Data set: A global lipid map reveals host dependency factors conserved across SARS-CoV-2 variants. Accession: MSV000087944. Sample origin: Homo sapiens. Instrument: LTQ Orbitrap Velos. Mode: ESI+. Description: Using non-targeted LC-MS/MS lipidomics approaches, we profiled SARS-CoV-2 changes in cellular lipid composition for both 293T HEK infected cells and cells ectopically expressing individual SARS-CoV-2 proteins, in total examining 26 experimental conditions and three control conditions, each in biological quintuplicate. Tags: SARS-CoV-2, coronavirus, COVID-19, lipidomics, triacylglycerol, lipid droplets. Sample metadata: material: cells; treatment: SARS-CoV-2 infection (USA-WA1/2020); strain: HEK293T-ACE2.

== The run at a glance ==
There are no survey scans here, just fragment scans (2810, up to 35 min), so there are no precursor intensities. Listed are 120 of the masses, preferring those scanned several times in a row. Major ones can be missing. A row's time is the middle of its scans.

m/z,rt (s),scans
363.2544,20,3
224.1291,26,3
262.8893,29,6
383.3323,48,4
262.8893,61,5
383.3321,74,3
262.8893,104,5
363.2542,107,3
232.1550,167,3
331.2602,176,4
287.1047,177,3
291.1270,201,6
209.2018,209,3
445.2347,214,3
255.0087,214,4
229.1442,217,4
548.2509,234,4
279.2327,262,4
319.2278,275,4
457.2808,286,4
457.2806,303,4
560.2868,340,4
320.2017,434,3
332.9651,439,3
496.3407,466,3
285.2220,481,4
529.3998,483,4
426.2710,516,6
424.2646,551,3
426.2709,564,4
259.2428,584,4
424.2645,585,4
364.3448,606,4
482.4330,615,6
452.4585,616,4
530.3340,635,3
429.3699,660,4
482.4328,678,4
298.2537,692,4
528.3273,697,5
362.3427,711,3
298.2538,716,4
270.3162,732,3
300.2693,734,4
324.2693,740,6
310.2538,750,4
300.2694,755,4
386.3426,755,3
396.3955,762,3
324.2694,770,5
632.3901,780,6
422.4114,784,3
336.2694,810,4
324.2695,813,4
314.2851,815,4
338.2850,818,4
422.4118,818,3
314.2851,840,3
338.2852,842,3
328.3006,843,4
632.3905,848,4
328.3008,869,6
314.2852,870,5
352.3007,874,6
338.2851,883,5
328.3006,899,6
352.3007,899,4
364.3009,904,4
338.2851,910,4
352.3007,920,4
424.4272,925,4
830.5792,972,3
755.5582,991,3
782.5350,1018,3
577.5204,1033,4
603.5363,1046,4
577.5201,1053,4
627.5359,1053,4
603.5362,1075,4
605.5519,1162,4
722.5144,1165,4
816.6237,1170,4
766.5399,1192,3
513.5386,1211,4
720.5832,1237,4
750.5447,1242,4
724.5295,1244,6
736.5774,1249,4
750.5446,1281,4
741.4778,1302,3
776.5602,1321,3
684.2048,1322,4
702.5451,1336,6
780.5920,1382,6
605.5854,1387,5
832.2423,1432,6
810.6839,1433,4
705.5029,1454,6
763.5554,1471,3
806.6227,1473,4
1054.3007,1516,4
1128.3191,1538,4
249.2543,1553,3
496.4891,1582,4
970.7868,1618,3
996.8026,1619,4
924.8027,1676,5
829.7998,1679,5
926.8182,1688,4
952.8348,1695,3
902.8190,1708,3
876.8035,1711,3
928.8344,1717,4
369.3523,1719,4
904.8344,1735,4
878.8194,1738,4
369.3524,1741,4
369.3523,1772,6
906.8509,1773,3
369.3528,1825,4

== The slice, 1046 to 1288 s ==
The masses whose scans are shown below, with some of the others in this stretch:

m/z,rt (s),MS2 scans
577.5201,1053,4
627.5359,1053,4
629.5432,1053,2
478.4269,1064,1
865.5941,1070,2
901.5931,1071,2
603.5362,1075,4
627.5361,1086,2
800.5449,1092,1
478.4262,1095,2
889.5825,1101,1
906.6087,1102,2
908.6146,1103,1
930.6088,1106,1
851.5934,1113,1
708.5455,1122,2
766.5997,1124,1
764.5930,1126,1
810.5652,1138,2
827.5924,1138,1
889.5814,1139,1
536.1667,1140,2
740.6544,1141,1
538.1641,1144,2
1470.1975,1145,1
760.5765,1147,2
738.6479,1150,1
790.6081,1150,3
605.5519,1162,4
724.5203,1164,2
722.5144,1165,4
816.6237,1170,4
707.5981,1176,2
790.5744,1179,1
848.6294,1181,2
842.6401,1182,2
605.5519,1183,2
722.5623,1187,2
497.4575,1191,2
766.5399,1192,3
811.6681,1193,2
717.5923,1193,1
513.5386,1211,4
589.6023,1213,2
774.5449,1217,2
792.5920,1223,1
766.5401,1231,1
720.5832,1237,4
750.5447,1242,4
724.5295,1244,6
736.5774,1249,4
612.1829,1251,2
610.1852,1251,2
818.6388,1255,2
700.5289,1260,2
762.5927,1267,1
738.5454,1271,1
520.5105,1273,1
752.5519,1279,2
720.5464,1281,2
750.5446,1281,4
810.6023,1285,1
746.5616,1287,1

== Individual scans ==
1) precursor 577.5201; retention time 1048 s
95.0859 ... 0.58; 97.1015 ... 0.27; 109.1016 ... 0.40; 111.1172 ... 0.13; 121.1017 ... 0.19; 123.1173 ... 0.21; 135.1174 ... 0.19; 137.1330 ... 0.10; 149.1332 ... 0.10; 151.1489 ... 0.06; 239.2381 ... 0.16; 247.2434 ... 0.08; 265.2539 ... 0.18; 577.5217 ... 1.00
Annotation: Ion formula C37H69O4+; adduct and structure open. Confidence 1.00. Likely class: Glycerolipids.
Assigned peaks:
m/z 95.0859 C7H11+
m/z 97.1015 C7H13+
m/z 109.1016 C8H13+
m/z 111.1172 C8H15+
m/z 121.1017 C9H13+
m/z 123.1173 C9H15+
m/z 135.1174 C10H15+
m/z 137.1330 C10H17+
m/z 149.1332 C11H17+
m/z 151.1489 C11H19+
m/z 239.2381 C16H31O+
m/z 247.2434 C18H31+
m/z 265.2539 C18H33O+
m/z 577.5217 C37H69O4+ (precursor)

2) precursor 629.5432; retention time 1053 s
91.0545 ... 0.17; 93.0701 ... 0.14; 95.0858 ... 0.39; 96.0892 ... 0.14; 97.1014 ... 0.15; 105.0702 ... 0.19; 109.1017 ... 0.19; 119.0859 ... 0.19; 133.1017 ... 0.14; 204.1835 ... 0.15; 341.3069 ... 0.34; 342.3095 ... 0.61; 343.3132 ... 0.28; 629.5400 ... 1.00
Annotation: Tentative composition C41H71O4+. What was isolated is the M+2 isotope of that ion. Confidence 0.80.

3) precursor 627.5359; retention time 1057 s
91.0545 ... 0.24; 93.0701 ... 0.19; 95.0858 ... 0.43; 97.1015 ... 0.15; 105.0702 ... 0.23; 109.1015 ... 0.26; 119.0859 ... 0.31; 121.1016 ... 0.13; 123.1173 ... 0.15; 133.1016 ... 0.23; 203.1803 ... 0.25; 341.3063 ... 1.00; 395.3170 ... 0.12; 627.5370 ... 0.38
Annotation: Tentative composition C41H71O4+.
Assigned peaks:
m/z 91.0545 C7H7+
m/z 93.0701 C7H9+
m/z 95.0858 C7H11+
m/z 97.1015 C7H13+
m/z 105.0702 C8H9+
m/z 109.1015 C8H13+
m/z 119.0859 C9H11+
m/z 121.1016 C9H13+
m/z 123.1173 C9H15+
m/z 133.1016 C10H13+
m/z 203.1803 C15H23+
m/z 341.3063 C21H41O3+
m/z 395.3170 C24H43O4+
m/z 627.5370 C41H71O4+ (precursor)

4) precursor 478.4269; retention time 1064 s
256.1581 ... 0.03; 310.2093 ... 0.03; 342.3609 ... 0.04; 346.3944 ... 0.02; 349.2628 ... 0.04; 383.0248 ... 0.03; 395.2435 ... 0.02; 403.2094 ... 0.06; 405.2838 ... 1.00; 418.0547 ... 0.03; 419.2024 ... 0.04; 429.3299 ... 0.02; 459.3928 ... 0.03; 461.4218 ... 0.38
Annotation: Tentative composition C30H56NO3+. A better scan would help confirm this. Much of the strong signal is not assigned to this ion.

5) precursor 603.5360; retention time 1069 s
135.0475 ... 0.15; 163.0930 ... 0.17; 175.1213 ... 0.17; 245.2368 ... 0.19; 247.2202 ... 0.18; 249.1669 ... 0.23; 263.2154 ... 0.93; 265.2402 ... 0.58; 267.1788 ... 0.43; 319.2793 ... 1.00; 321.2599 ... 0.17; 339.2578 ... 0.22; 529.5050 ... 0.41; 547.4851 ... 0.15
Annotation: Tentative composition C39H71O4+. A better scan would help confirm this. Much of the strong signal is not assigned to this ion.

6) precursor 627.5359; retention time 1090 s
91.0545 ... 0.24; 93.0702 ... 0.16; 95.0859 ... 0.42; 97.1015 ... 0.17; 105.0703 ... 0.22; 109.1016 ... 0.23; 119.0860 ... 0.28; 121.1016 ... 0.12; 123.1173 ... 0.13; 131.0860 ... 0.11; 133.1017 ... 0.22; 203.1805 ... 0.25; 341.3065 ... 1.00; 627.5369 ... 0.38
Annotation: Tentative composition C41H71O4+.
Assigned peaks:
m/z 91.0545 C7H7+
m/z 93.0702 C7H9+
m/z 95.0859 C7H11+
m/z 97.1015 C7H13+
m/z 105.0703 C8H9+
m/z 109.1016 C8H13+
m/z 119.0860 C9H11+
m/z 121.1016 C9H13+
m/z 123.1173 C9H15+
m/z 131.0860 C10H11+
m/z 133.1017 C10H13+
m/z 203.1805 C15H23+
m/z 341.3065 C21H41O3+
m/z 627.5369 C41H71O4+ (precursor)

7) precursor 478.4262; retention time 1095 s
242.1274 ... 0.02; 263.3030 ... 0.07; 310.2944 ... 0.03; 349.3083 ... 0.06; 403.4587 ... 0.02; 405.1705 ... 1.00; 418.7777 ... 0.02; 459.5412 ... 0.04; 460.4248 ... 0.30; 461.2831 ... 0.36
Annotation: Tentative composition C30H56NO3+. A better scan would help confirm this. Much of the strong signal is not assigned to this ion.

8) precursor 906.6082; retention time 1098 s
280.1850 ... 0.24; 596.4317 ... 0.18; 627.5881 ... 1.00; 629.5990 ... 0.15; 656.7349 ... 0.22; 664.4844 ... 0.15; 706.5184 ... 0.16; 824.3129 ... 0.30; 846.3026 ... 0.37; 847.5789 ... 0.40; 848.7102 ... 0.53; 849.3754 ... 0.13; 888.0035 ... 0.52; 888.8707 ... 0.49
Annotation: Tentative composition C47H89NO13P+. A better scan would help confirm this. Much of the strong signal is not assigned to this ion.

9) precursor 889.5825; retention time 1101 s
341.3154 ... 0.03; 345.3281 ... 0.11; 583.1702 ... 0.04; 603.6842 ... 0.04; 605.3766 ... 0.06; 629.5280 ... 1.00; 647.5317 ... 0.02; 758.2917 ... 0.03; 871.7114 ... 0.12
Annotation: Tentatively the lipid PI 38:3 (C47H85O13P, [M+H]+). A better scan would help confirm this. Confidence 0.68.
Assigned peaks:
m/z 629.5280 C37H74O5P+

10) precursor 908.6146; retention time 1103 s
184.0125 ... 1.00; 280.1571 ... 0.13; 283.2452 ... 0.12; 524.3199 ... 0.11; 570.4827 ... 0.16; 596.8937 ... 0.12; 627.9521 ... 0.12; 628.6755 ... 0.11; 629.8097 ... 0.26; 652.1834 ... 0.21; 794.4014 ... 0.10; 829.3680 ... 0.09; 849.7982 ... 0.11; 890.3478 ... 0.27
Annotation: Tentative composition C47H89NO13P+. What was isolated is the M+2 isotope of that ion.

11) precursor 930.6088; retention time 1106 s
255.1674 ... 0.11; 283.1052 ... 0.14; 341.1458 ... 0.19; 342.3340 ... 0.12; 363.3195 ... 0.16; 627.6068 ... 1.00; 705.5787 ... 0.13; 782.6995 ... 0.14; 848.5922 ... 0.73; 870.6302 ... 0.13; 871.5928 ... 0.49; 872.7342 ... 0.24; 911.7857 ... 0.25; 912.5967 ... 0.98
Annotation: Tentative composition C49H89NO13P+. A better scan would help confirm this.

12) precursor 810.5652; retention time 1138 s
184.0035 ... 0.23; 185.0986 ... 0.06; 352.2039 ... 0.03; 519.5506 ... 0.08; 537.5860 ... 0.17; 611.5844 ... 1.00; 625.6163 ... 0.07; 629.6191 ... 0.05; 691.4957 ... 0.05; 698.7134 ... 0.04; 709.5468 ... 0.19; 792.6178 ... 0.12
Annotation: Tentative composition C45H81NO9P+. A better scan would help confirm this.

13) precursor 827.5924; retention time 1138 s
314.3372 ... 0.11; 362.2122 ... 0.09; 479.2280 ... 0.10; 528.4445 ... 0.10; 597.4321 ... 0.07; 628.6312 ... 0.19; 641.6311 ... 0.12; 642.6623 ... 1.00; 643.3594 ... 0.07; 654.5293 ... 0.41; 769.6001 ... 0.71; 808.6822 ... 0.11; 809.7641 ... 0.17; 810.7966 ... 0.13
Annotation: Tentative composition C45H84N2O9P+. Another ion of the same compound would help confirm this.

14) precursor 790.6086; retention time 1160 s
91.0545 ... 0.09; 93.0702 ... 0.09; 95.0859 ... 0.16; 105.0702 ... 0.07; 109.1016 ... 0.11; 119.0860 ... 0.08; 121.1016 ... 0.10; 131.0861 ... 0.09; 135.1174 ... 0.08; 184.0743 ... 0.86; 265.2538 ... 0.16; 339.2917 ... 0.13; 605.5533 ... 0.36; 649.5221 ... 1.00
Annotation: By mass alone: 135.1174 C10H15+, 131.0861 C10H11+, 121.1016 C9H13+, 119.0860 C9H11+, 109.1016 C8H13+, 105.0702 C8H9+, 95.0859 C7H11+, 93.0702 C7H9+, 91.0545 C7H7+. Formula: undetermined. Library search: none.

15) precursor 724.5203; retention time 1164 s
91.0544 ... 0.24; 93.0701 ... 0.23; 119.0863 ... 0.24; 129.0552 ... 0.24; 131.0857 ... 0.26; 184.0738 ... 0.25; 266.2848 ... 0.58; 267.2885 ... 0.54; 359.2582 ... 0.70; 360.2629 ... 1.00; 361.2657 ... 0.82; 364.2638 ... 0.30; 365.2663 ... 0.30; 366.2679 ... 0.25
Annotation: Ion formula C41H73NO7P+; adduct and structure open. Confidence 0.94. Likely class: Glycerophospholipids. What was isolated is the M+2 isotope of that ion.

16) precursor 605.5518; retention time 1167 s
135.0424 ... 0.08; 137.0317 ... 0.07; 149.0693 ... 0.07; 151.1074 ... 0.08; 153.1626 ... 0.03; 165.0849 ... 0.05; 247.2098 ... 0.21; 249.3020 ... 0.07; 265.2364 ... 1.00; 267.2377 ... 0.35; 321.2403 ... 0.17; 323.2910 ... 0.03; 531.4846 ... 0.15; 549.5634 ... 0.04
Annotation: Ion formula C39H73O4+; adduct and structure open. A better scan would help confirm this. Much of the strong signal is not assigned to this ion.

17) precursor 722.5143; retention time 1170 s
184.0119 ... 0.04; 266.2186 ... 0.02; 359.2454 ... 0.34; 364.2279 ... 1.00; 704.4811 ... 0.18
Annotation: Ion formula C41H73NO7P+; adduct and structure open. Confidence 0.95. Likely class: Glycerophospholipids. A better scan would help confirm this.
Assigned peaks:
m/z 364.2279 C24H30NO2+
m/z 704.4811 C41H69O7P+•

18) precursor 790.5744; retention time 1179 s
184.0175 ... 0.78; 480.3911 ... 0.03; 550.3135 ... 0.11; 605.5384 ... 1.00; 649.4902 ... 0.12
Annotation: Tentative composition C46H81NO7P+. A better scan would help confirm this.

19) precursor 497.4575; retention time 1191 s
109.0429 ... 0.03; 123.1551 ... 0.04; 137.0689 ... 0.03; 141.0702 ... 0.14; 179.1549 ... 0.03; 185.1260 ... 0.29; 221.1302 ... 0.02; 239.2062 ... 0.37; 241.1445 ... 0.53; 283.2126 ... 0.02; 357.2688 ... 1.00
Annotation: Tentative composition C31H61O4+. A better scan would help confirm this. Much of the strong signal is not assigned to this ion.

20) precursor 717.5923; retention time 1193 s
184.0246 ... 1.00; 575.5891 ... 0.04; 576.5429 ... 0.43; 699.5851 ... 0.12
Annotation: Tentative composition C40H82N2O6P+. A better scan would help confirm this.

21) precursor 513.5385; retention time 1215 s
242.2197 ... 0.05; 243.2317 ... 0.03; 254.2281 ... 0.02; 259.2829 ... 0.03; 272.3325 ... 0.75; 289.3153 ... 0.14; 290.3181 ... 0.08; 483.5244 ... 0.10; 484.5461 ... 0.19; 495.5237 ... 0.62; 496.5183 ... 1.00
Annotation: Reads as inorganic or metal-containing ion. A better scan would help confirm this. Confidence 0.78.

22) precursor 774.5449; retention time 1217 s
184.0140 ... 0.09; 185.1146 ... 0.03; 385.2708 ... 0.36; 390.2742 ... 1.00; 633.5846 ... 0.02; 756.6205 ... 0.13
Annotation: Tentative composition C45H77NO7P+.

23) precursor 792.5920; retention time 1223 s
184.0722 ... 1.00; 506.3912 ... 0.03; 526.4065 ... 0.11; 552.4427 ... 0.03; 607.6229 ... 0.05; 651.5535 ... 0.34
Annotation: Tentative composition C46H83NO7P+.

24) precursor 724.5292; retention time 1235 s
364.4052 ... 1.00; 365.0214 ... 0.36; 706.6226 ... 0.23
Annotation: Tentative composition C41H75NO7P+.

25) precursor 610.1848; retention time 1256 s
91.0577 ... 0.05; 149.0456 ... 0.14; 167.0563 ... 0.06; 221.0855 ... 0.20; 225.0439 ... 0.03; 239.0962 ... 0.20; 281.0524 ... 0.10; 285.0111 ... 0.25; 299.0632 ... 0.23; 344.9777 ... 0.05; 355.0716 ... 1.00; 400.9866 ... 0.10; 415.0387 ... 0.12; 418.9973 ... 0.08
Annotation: Reads as siloxane background ion. Confidence 0.95.

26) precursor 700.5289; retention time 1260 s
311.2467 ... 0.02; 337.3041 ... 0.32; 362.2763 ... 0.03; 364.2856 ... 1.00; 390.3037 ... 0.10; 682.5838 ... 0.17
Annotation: Ion formula C39H75NO7P+; adduct and structure open. Confidence 0.97. Likely class: Glycerophospholipids. A better scan would help confirm this.
Assigned peaks:
m/z 364.2856 C22H38NO3+

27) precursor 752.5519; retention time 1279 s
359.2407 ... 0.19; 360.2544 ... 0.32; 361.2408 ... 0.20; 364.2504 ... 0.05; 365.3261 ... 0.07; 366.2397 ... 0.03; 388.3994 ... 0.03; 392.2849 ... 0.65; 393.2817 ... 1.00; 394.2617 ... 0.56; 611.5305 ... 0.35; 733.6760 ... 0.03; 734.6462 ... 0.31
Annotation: Tentative composition C43H77NO7P+. What was isolated is the M+2 isotope of that ion.

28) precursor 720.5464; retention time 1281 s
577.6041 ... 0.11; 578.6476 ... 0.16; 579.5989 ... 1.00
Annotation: Tentative composition C39H77NO8P+. What was isolated is the M+2 isotope of that ion.

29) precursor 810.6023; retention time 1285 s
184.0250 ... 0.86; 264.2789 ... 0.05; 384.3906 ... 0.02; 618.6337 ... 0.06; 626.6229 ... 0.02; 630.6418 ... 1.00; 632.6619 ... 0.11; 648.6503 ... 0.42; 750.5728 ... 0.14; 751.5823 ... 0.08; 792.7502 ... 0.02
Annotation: Tentative composition C46H85NO8P+. A better scan would help confirm this. Much of the strong signal is not assigned to this ion.

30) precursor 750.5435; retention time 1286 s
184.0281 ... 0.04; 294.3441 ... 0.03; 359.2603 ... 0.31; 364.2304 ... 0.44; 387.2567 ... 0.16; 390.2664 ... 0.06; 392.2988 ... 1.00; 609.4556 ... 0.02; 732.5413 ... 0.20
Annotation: Ion formula C43H77NO7P+; adduct and structure open. A better scan would help confirm this.

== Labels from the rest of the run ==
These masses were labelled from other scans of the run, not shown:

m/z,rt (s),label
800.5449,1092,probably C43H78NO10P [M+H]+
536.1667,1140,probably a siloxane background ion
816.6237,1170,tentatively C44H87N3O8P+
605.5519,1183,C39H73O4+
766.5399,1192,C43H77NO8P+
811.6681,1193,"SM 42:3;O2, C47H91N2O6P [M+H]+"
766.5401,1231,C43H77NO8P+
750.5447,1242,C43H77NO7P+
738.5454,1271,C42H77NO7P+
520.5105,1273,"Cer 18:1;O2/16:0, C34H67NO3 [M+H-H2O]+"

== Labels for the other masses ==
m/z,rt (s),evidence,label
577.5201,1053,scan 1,C37H69O4+
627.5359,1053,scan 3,tentatively C41H71O4+
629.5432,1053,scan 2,perhaps an isotope peak of C41H71O4+
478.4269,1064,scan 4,tentatively C30H56NO3+ (the spectrum may be mixed)
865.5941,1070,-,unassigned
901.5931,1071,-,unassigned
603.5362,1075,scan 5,tentatively C39H71O4+ (the spectrum may be mixed)
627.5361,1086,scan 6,tentatively C41H71O4+
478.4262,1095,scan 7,tentatively C30H56NO3+ (the spectrum may be mixed)
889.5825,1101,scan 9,"tentatively PI 38:3, C47H85O13P [M+H]+"
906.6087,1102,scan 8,tentatively C47H89NO13P+ (the spectrum may be mixed)
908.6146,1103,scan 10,perhaps an isotope peak of C47H89NO13P+
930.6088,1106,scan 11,tentatively C49H89NO13P+
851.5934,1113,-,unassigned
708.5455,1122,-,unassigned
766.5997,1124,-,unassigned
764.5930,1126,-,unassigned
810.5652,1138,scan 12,tentatively C45H81NO9P+
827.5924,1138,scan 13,tentatively C45H84N2O9P+
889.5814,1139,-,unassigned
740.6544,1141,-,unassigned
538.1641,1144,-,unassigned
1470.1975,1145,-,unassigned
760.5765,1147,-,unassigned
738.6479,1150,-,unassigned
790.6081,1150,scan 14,unassigned
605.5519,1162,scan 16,probably C39H73O4+ (the spectrum may be mixed)
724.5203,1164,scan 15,perhaps an isotope peak of C41H73NO7P+
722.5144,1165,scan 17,probably C41H73NO7P+
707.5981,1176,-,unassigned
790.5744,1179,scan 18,tentatively C46H81NO7P+
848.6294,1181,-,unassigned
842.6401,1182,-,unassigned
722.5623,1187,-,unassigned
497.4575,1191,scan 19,tentatively C31H61O4+ (the spectrum may be mixed)
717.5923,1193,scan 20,tentatively C40H82N2O6P+
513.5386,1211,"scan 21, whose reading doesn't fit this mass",unassigned
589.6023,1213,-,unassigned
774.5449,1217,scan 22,tentatively C45H77NO7P+
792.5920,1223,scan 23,tentatively C46H83NO7P+
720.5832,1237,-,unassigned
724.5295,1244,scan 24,tentatively C41H75NO7P+
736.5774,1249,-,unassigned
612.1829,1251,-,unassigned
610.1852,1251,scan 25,probably a siloxane background ion
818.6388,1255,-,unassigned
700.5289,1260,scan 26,probably C39H75NO7P+
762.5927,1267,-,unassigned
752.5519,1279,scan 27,perhaps an isotope peak of C43H77NO7P+
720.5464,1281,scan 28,perhaps an isotope peak of C39H77NO8P+
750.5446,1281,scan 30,probably C43H77NO7P+
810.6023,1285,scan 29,tentatively C46H85NO8P+ (the spectrum may be mixed)
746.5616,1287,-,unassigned